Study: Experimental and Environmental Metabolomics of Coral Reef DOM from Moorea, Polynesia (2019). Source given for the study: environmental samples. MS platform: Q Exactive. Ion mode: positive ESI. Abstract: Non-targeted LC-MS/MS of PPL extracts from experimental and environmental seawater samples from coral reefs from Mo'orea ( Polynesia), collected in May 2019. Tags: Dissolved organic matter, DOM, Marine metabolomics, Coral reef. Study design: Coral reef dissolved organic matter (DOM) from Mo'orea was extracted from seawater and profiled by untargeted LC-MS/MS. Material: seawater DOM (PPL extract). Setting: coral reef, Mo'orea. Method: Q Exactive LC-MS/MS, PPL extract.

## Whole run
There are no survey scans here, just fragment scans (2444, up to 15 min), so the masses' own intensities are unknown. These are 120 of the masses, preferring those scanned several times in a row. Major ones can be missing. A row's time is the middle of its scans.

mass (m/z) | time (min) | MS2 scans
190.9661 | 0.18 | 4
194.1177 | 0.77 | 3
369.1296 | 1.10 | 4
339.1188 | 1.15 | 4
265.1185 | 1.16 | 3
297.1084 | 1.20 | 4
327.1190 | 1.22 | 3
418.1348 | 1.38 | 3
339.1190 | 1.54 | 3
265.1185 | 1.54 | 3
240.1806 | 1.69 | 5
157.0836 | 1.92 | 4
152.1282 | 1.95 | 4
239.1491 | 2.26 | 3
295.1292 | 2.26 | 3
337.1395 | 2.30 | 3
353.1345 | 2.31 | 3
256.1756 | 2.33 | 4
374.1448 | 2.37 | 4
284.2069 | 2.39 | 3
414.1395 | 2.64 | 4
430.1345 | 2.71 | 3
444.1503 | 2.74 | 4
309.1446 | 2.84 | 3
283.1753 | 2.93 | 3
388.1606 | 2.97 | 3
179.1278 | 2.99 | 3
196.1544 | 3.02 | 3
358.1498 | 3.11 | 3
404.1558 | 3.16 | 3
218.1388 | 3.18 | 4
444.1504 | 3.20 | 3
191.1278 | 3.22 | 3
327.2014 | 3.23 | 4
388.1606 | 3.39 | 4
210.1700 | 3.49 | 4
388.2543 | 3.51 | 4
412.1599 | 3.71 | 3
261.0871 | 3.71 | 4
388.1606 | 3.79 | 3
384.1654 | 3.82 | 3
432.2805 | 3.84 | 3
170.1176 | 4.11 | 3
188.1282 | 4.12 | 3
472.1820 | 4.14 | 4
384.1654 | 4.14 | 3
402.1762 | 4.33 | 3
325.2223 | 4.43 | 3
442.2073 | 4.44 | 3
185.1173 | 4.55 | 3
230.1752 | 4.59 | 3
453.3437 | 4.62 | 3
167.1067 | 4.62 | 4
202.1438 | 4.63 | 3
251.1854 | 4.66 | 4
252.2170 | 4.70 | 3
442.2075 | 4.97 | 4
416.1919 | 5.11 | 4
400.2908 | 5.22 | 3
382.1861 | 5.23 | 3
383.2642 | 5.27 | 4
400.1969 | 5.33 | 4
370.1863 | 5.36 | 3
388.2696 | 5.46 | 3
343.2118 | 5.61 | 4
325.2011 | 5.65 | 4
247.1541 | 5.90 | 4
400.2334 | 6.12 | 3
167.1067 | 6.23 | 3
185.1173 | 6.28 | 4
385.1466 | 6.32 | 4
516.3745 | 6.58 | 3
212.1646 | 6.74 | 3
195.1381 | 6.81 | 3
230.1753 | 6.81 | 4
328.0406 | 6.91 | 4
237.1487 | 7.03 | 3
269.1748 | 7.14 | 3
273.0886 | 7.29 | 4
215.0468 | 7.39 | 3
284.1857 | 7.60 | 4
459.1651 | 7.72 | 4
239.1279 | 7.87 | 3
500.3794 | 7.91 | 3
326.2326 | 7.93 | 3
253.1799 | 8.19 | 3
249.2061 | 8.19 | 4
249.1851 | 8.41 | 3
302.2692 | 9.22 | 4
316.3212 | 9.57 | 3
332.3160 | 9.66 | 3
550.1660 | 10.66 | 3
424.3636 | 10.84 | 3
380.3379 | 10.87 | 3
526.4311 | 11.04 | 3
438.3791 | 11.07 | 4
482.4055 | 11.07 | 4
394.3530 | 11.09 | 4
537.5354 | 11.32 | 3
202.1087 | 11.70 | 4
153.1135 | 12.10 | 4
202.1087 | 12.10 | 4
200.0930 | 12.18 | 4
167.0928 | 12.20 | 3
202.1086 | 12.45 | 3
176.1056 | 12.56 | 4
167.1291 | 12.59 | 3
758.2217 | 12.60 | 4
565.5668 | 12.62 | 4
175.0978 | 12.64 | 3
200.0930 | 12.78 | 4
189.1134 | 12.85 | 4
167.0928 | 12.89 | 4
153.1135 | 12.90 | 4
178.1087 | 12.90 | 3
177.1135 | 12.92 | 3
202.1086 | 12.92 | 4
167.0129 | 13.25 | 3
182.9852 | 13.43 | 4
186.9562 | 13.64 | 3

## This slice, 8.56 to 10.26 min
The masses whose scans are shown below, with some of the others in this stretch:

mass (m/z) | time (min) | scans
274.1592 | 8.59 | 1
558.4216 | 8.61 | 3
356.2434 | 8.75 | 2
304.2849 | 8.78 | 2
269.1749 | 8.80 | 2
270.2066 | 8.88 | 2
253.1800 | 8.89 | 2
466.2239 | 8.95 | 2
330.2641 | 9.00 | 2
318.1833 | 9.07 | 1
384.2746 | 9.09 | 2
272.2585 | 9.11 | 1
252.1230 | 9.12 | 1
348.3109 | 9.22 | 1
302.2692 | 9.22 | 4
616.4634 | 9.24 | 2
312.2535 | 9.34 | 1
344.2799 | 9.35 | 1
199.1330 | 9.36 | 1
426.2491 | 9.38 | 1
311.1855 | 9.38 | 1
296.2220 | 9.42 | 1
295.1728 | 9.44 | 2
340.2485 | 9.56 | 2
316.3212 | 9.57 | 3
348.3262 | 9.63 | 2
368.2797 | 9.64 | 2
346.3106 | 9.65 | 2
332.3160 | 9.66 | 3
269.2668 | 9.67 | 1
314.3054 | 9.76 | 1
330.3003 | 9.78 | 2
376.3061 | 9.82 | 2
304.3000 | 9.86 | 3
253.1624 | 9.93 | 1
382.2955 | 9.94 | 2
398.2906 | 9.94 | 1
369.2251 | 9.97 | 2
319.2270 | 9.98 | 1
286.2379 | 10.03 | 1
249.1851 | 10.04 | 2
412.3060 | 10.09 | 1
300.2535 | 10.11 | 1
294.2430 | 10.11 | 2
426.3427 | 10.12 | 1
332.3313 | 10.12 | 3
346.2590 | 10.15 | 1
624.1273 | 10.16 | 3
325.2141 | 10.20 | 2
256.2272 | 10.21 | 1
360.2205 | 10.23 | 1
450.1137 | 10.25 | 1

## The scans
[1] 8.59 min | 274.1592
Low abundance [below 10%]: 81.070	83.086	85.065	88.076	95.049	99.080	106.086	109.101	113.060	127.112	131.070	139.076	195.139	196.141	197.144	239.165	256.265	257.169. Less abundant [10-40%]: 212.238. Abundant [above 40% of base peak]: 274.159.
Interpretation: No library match. No confident formula. Low-mass fragments fit 113.060 C6H9O2+, 109.101 C8H13+, 106.086 C4H12NO2+, 95.049 C6H7O+, 88.076 C4H10NO+, 85.065 C5H9O+.

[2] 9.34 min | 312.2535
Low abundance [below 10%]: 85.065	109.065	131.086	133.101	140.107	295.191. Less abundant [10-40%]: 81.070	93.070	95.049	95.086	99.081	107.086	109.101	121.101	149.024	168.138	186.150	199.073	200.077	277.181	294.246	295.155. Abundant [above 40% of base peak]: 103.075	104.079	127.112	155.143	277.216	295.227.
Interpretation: The ion is C18H34NO3+.
Assigned peaks:
  81.070 C6H9+
  85.065 C5H9O+
  93.070 C7H9+
  95.049 C6H7O+
  95.086 C7H11+
  99.081 C6H11O+
  103.075 C5H11O2+
  107.086 C8H11+
  109.065 C7H9O+
  109.101 C8H13+
  121.101 C9H13+
  127.112 C8H15O+
  131.086 C10H11+
  133.101 C10H13+
  155.143 C10H19O+
  168.138 C10H18NO+
  186.150 C10H20NO2+
  277.216 C18H29O2+ (loss of H2O + NH3)
  295.227 C18H31O3+ (loss of NH3)

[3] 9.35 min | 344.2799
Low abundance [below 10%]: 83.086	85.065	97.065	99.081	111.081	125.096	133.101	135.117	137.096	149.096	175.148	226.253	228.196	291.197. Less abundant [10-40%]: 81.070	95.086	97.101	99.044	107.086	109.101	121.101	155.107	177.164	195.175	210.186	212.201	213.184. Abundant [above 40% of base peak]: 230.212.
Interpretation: The ion is C19H38NO4+.
Assigned peaks:
  81.070 C6H9+
  83.086 C6H11+
  85.065 C5H9O+
  95.086 C7H11+
  97.065 C6H9O+
  97.101 C7H13+
  99.044 C5H7O2+
  99.081 C6H11O+
  107.086 C8H11+
  109.101 C8H13+
  111.081 C7H11O+
  121.101 C9H13+
  125.096 C8H13O+
  133.101 C10H13+
  135.117 C10H15+
  137.096 C9H13O+
  149.096 C10H13O+
  155.107 C9H15O2+
  175.148 C13H19+
  177.164 C13H21+
  195.175 C13H23O+
  210.186 C13H24NO+
  212.201 C13H26NO+
  213.184 C13H25O2+
  226.253 C15H32N+
  228.196 C13H26NO2+
  230.212 C13H28NO2+

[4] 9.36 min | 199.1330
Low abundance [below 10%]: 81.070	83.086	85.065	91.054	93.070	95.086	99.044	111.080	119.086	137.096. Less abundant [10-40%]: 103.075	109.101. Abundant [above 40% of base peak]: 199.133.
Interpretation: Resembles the [M+H]+ spectrum of FA 9:2 (m/z 155.1067); the precursor differs by +C2H4O. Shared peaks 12, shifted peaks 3. Formula C11H18O3, [M+H]+. The formula is firmer than the structure.
Assigned peaks:
  81.070 C6H9+
  83.086 C6H11+
  85.065 C5H9O+
  91.054 C7H7+
  93.070 C7H9+
  95.086 C7H11+
  99.044 C5H7O2+
  103.075 C5H11O2+ (loss of C6H8O)
  109.101 C8H13+ (loss of C3H6O3)
  111.080 C7H11O+ (loss of C4H8O2)
  119.086 C9H11+
  137.096 C9H13O+ (loss of C2H6O2)
  199.133 precursor

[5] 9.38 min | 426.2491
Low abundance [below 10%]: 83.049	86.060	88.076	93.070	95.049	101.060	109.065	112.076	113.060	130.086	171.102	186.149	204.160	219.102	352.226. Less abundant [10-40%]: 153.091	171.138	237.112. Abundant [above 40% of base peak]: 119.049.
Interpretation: Ion C22H36NO7+, likely [M+NH4]+ of C22H32O7; structure open.
Assigned peaks:
  83.049 C5H7O+
  93.070 C7H9+
  95.049 C6H7O+
  101.060 C5H9O2+
  109.065 C7H9O+
  113.060 C6H9O2+
  119.049 C8H7O+
  153.091 C9H13O2+
  171.102 C9H15O3+
  171.138 C10H19O2+
  186.149 C10H20NO2+
  204.160 C10H22NO3+
  219.102 C13H15O3+
  237.112 C13H17O4+

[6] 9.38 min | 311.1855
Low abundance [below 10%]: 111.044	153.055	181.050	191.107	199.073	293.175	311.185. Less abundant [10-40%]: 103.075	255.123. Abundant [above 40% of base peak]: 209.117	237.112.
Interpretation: Ion formula probably C17H27O5+.
Assigned peaks:
  103.075 C5H11O2+
  111.044 C6H7O2+
  153.055 C8H9O3+
  181.050 C9H9O4+
  191.107 C12H15O2+
  209.117 C12H17O3+
  237.112 C13H17O4+ (loss of C4H10O)
  255.123 C13H19O5+ (loss of C4H8)
  293.175 C17H25O4+ (loss of H2O)
  311.185 precursor

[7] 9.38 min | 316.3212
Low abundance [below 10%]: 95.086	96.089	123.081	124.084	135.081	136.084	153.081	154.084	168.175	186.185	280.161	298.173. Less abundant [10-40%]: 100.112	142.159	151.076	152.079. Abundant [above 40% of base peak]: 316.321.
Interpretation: Ion C19H42NO2+, likely [M+H]+ of C19H41NO2; structure open.

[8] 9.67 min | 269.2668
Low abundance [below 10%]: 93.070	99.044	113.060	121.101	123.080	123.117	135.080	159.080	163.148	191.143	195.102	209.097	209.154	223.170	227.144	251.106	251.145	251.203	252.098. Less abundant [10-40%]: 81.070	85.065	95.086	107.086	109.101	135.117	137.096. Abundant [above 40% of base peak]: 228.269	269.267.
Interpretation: Ion formula probably C17H34NO+. What was isolated is the M+1 isotope of that ion.

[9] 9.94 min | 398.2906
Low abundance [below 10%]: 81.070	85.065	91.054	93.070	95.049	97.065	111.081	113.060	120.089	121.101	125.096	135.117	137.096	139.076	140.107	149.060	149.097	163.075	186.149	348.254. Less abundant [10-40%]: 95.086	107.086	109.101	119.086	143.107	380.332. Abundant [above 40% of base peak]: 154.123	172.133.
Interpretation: Ion C22H40NO5+, likely [M+H]+ of C22H39NO5; structure open.
Assigned peaks:
  81.070 C6H9+
  85.065 C5H9O+
  91.054 C7H7+
  93.070 C7H9+
  95.049 C6H7O+
  95.086 C7H11+
  97.065 C6H9O+
  107.086 C8H11+
  109.101 C8H13+
  111.081 C7H11O+
  113.060 C6H9O2+
  119.086 C9H11+
  121.101 C9H13+
  125.096 C8H13O+
  135.117 C10H15+
  137.096 C9H13O+
  139.076 C8H11O2+
  140.107 C8H14NO+
  143.107 C8H15O2+
  149.060 C9H9O2+
  149.097 C10H13O+
  154.123 C9H16NO+
  163.075 C10H11O2+
  172.133 C9H18NO2+
  186.149 C10H20NO2+
  348.254 C21H34NO3+

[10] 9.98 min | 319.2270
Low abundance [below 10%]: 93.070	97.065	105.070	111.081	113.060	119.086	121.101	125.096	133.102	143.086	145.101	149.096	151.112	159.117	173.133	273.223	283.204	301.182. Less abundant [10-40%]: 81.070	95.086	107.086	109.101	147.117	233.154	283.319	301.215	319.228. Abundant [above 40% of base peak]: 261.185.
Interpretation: The ion is C20H31O3+.
Assigned peaks:
  81.070 C6H9+
  93.070 C7H9+
  95.086 C7H11+
  97.065 C6H9O+
  105.070 C8H9+
  107.086 C8H11+
  109.101 C8H13+
  111.081 C7H11O+
  113.060 C6H9O2+
  119.086 C9H11+
  121.101 C9H13+
  125.096 C8H13O+
  133.102 C10H13+
  143.086 C11H11+
  145.101 C11H13+
  147.117 C11H15+
  149.096 C10H13O+
  151.112 C10H15O+
  159.117 C12H15+
  173.133 C13H17+
  233.154 C15H21O2+ (loss of C5H10O)
  261.185 C17H25O2+ (loss of C3H6O)
  319.228 precursor

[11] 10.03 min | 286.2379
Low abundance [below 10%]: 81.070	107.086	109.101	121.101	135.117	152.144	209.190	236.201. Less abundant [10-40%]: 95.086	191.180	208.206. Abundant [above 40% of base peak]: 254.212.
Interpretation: The ion is C16H32NO3+.
Assigned peaks:
  81.070 C6H9+
  95.086 C7H11+
  107.086 C8H11+
  109.101 C8H13+
  121.101 C9H13+
  135.117 C10H15+
  152.144 C10H18N+
  191.180 C14H23+
  208.206 C14H26N+ (loss of C2H6O3)
  209.190 C14H25O+ (loss of C2H7NO2)
  236.201 C15H26NO+
  254.212 C15H28NO2+ (loss of CH4O)

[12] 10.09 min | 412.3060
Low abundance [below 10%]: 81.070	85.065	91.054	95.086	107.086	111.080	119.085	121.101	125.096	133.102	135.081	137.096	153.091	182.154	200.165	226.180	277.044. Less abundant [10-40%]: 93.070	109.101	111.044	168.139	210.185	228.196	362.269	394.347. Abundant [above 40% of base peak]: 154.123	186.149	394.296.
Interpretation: Ion C23H42NO5+, likely [M+H]+ of C23H41NO5; structure open.
Assigned peaks:
  81.070 C6H9+
  85.065 C5H9O+
  91.054 C7H7+
  93.070 C7H9+
  95.086 C7H11+
  107.086 C8H11+
  109.101 C8H13+
  111.044 C6H7O2+
  111.080 C7H11O+
  119.085 C9H11+
  121.101 C9H13+
  125.096 C8H13O+
  133.102 C10H13+
  135.081 C9H11O+
  137.096 C9H13O+
  153.091 C9H13O2+
  154.123 C9H16NO+
  168.139 C10H18NO+
  182.154 C11H20NO+
  186.149 C10H20NO2+
  200.165 C11H22NO2+
  210.185 C13H24NO+
  226.180 C13H24NO2+
  228.196 C13H26NO2+
  362.269 C22H36NO3+
  394.296 C23H40NO4+ (loss of H2O)

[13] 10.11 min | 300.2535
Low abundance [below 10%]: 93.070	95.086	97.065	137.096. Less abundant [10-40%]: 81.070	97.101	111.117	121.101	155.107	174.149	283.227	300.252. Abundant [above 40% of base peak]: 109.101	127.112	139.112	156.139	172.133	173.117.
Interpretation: The ion is C17H34NO3+.
Assigned peaks:
  81.070 C6H9+
  93.070 C7H9+
  95.086 C7H11+
  97.065 C6H9O+
  97.101 C7H13+
  109.101 C8H13+
  111.117 C8H15+
  121.101 C9H13+
  127.112 C8H15O+
  137.096 C9H13O+
  139.112 C9H15O+
  155.107 C9H15O2+
  156.139 C9H18NO+
  172.133 C9H18NO2+
  173.117 C9H17O3+
  174.149 C9H20NO2+
  283.227 C17H31O3+ (loss of NH3)
  300.252 precursor

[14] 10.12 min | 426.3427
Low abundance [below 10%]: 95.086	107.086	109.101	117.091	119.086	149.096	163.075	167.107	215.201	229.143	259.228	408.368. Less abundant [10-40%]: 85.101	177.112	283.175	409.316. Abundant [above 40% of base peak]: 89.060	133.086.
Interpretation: Ion C21H48NO7+, likely [M+NH4]+ of C21H44O7; structure open.
Assigned peaks:
  85.101 C6H13+
  89.060 C4H9O2+
  95.086 C7H11+
  107.086 C8H11+
  109.101 C8H13+
  117.091 C6H13O2+
  119.086 C9H11+
  133.086 C6H13O3+
  149.096 C10H13O+
  163.075 C10H11O2+
  167.107 C10H15O2+
  177.112 C8H17O4+
  215.201 C13H27O2+
  229.143 C12H21O4+
  283.175 C12H27O7+
  409.316 C21H45O7+ (loss of NH3)
Candidates for C21H44O7 [M+NH4]+, with the chance of each:
  CCCCCCCCCOCCOCCOCCOCCOCCOCCO (49%)
  none of these (51%)

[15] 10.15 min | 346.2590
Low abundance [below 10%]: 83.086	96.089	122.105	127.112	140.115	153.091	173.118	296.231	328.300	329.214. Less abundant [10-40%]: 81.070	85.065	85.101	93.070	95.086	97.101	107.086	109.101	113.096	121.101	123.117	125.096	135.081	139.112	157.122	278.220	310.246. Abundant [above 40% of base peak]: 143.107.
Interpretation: Ion C18H36NO5+, likely [M+NH4]+ of C18H32O5; structure open.
Assigned peaks:
  81.070 C6H9+
  83.086 C6H11+
  85.065 C5H9O+
  85.101 C6H13+
  93.070 C7H9+
  95.086 C7H11+
  97.101 C7H13+
  107.086 C8H11+
  109.101 C8H13+
  113.096 C7H13O+
  121.101 C9H13+
  123.117 C9H15+
  125.096 C8H13O+
  127.112 C8H15O+
  135.081 C9H11O+
  139.112 C9H15O+
  143.107 C8H15O2+
  153.091 C9H13O2+
  157.122 C9H17O2+
  173.118 C9H17O3+

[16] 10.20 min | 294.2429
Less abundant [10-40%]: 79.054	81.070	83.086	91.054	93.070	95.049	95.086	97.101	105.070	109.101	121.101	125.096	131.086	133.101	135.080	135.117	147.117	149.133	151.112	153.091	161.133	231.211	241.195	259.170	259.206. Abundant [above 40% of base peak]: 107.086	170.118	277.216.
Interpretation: The ion is C18H32NO2+.
Assigned peaks:
  79.054 C6H7+
  81.070 C6H9+
  83.086 C6H11+
  91.054 C7H7+
  93.070 C7H9+
  95.049 C6H7O+
  95.086 C7H11+
  97.101 C7H13+
  105.070 C8H9+
  107.086 C8H11+
  109.101 C8H13+
  121.101 C9H13+
  125.096 C8H13O+
  131.086 C10H11+
  133.101 C10H13+
  135.080 C9H11O+
  135.117 C10H15+
  147.117 C11H15+
  149.133 C11H17+
  151.112 C10H15O+
  153.091 C9H13O2+
  161.133 C12H17+
  170.118 C9H16NO2+
  231.211 C17H27+ (loss of CH5NO2)
  241.195 C18H25+ (loss of 2 H2O + NH3)
  259.206 C18H27O+ (loss of H2O + NH3)
  277.216 C18H29O2+ (loss of NH3)

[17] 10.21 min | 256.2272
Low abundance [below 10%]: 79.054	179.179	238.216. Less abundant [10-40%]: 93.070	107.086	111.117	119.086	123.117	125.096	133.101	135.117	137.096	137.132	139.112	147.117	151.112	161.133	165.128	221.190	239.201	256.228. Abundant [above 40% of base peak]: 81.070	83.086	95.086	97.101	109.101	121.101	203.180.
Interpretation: The ion is C15H30NO2+.
Assigned peaks:
  79.054 C6H7+
  81.070 C6H9+
  83.086 C6H11+
  93.070 C7H9+
  95.086 C7H11+
  97.101 C7H13+
  107.086 C8H11+
  109.101 C8H13+
  111.117 C8H15+
  119.086 C9H11+
  121.101 C9H13+
  123.117 C9H15+
  125.096 C8H13O+
  133.101 C10H13+
  135.117 C10H15+
  137.096 C9H13O+
  137.132 C10H17+
  139.112 C9H15O+
  161.133 C12H17+
  179.179 C13H23+ (loss of C2H7NO2)
  203.180 C15H23+ (loss of 2 H2O + NH3)
  221.190 C15H25O+ (loss of H2O + NH3)
  238.216 C15H28NO+ (loss of H2O)
  239.201 C15H27O2+ (loss of NH3)
  256.228 precursor

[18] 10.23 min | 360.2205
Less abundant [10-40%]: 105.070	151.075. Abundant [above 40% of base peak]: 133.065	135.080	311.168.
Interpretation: Ion C18H34NO4S+, likely [M+NH4]+ of C18H30O4S; structure open.
Assigned peaks:
  105.070 C8H9+
  133.065 C9H9O+
  135.080 C9H11O+
  151.075 C9H11O2+
  311.168 C17H27O3S+

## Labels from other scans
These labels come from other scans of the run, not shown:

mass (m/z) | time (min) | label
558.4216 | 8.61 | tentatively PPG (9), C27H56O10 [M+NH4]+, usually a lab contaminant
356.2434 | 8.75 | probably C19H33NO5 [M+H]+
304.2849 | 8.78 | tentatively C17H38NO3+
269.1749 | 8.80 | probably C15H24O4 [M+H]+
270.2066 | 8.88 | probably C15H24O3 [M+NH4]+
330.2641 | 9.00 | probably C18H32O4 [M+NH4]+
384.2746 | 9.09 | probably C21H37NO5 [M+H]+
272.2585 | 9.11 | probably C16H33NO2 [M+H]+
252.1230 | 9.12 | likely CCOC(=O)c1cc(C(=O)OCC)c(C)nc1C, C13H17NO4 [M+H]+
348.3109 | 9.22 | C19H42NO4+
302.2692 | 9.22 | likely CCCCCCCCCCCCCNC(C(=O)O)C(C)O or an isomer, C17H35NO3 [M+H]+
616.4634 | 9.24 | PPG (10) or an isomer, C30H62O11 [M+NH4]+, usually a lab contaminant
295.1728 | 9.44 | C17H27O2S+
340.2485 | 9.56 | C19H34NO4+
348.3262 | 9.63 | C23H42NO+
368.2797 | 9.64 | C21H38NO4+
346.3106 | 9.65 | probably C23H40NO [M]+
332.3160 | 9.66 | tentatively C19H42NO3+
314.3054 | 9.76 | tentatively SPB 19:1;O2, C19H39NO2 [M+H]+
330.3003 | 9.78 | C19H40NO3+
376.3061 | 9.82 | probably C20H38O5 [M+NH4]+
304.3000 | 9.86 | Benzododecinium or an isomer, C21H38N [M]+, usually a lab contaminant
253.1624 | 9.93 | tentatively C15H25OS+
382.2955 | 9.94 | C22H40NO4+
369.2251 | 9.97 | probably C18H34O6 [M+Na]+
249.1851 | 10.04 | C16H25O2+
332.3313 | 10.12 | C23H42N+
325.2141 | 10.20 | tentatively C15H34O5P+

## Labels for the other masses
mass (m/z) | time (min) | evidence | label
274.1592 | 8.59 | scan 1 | no label
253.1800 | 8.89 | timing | probably [M+H]+ of the molecule that gives 270.2066 (C15H24O3)
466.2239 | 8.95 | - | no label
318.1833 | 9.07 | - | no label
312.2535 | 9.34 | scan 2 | C18H34NO3+
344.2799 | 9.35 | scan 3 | C19H38NO4+
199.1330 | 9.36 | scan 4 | probably C11H18O3 [M+H]+
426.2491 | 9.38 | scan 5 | probably C22H32O7 [M+NH4]+
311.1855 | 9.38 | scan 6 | tentatively C17H27O5+
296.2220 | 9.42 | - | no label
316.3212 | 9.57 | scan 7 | probably C19H41NO2 [M+H]+
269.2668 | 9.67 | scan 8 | perhaps an isotope peak of C17H34NO+
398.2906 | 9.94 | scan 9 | probably C22H39NO5 [M+H]+
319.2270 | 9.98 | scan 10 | C20H31O3+
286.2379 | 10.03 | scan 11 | C16H32NO3+
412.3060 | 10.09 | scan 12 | probably C23H41NO5 [M+H]+
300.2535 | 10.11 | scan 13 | C17H34NO3+
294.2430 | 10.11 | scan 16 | C18H32NO2+
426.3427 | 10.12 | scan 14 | probably C21H44O7 [M+NH4]+
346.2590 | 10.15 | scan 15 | probably C18H32O5 [M+NH4]+
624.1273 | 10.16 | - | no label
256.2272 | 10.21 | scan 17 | C15H30NO2+
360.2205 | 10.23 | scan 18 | probably C18H30O4S [M+NH4]+
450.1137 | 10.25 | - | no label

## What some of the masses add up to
- At 8.88 min, 2 masses probably come from one molecule, C15H24O3: 270.2066 [M+NH4]+ and 253.1800 [M+H]+.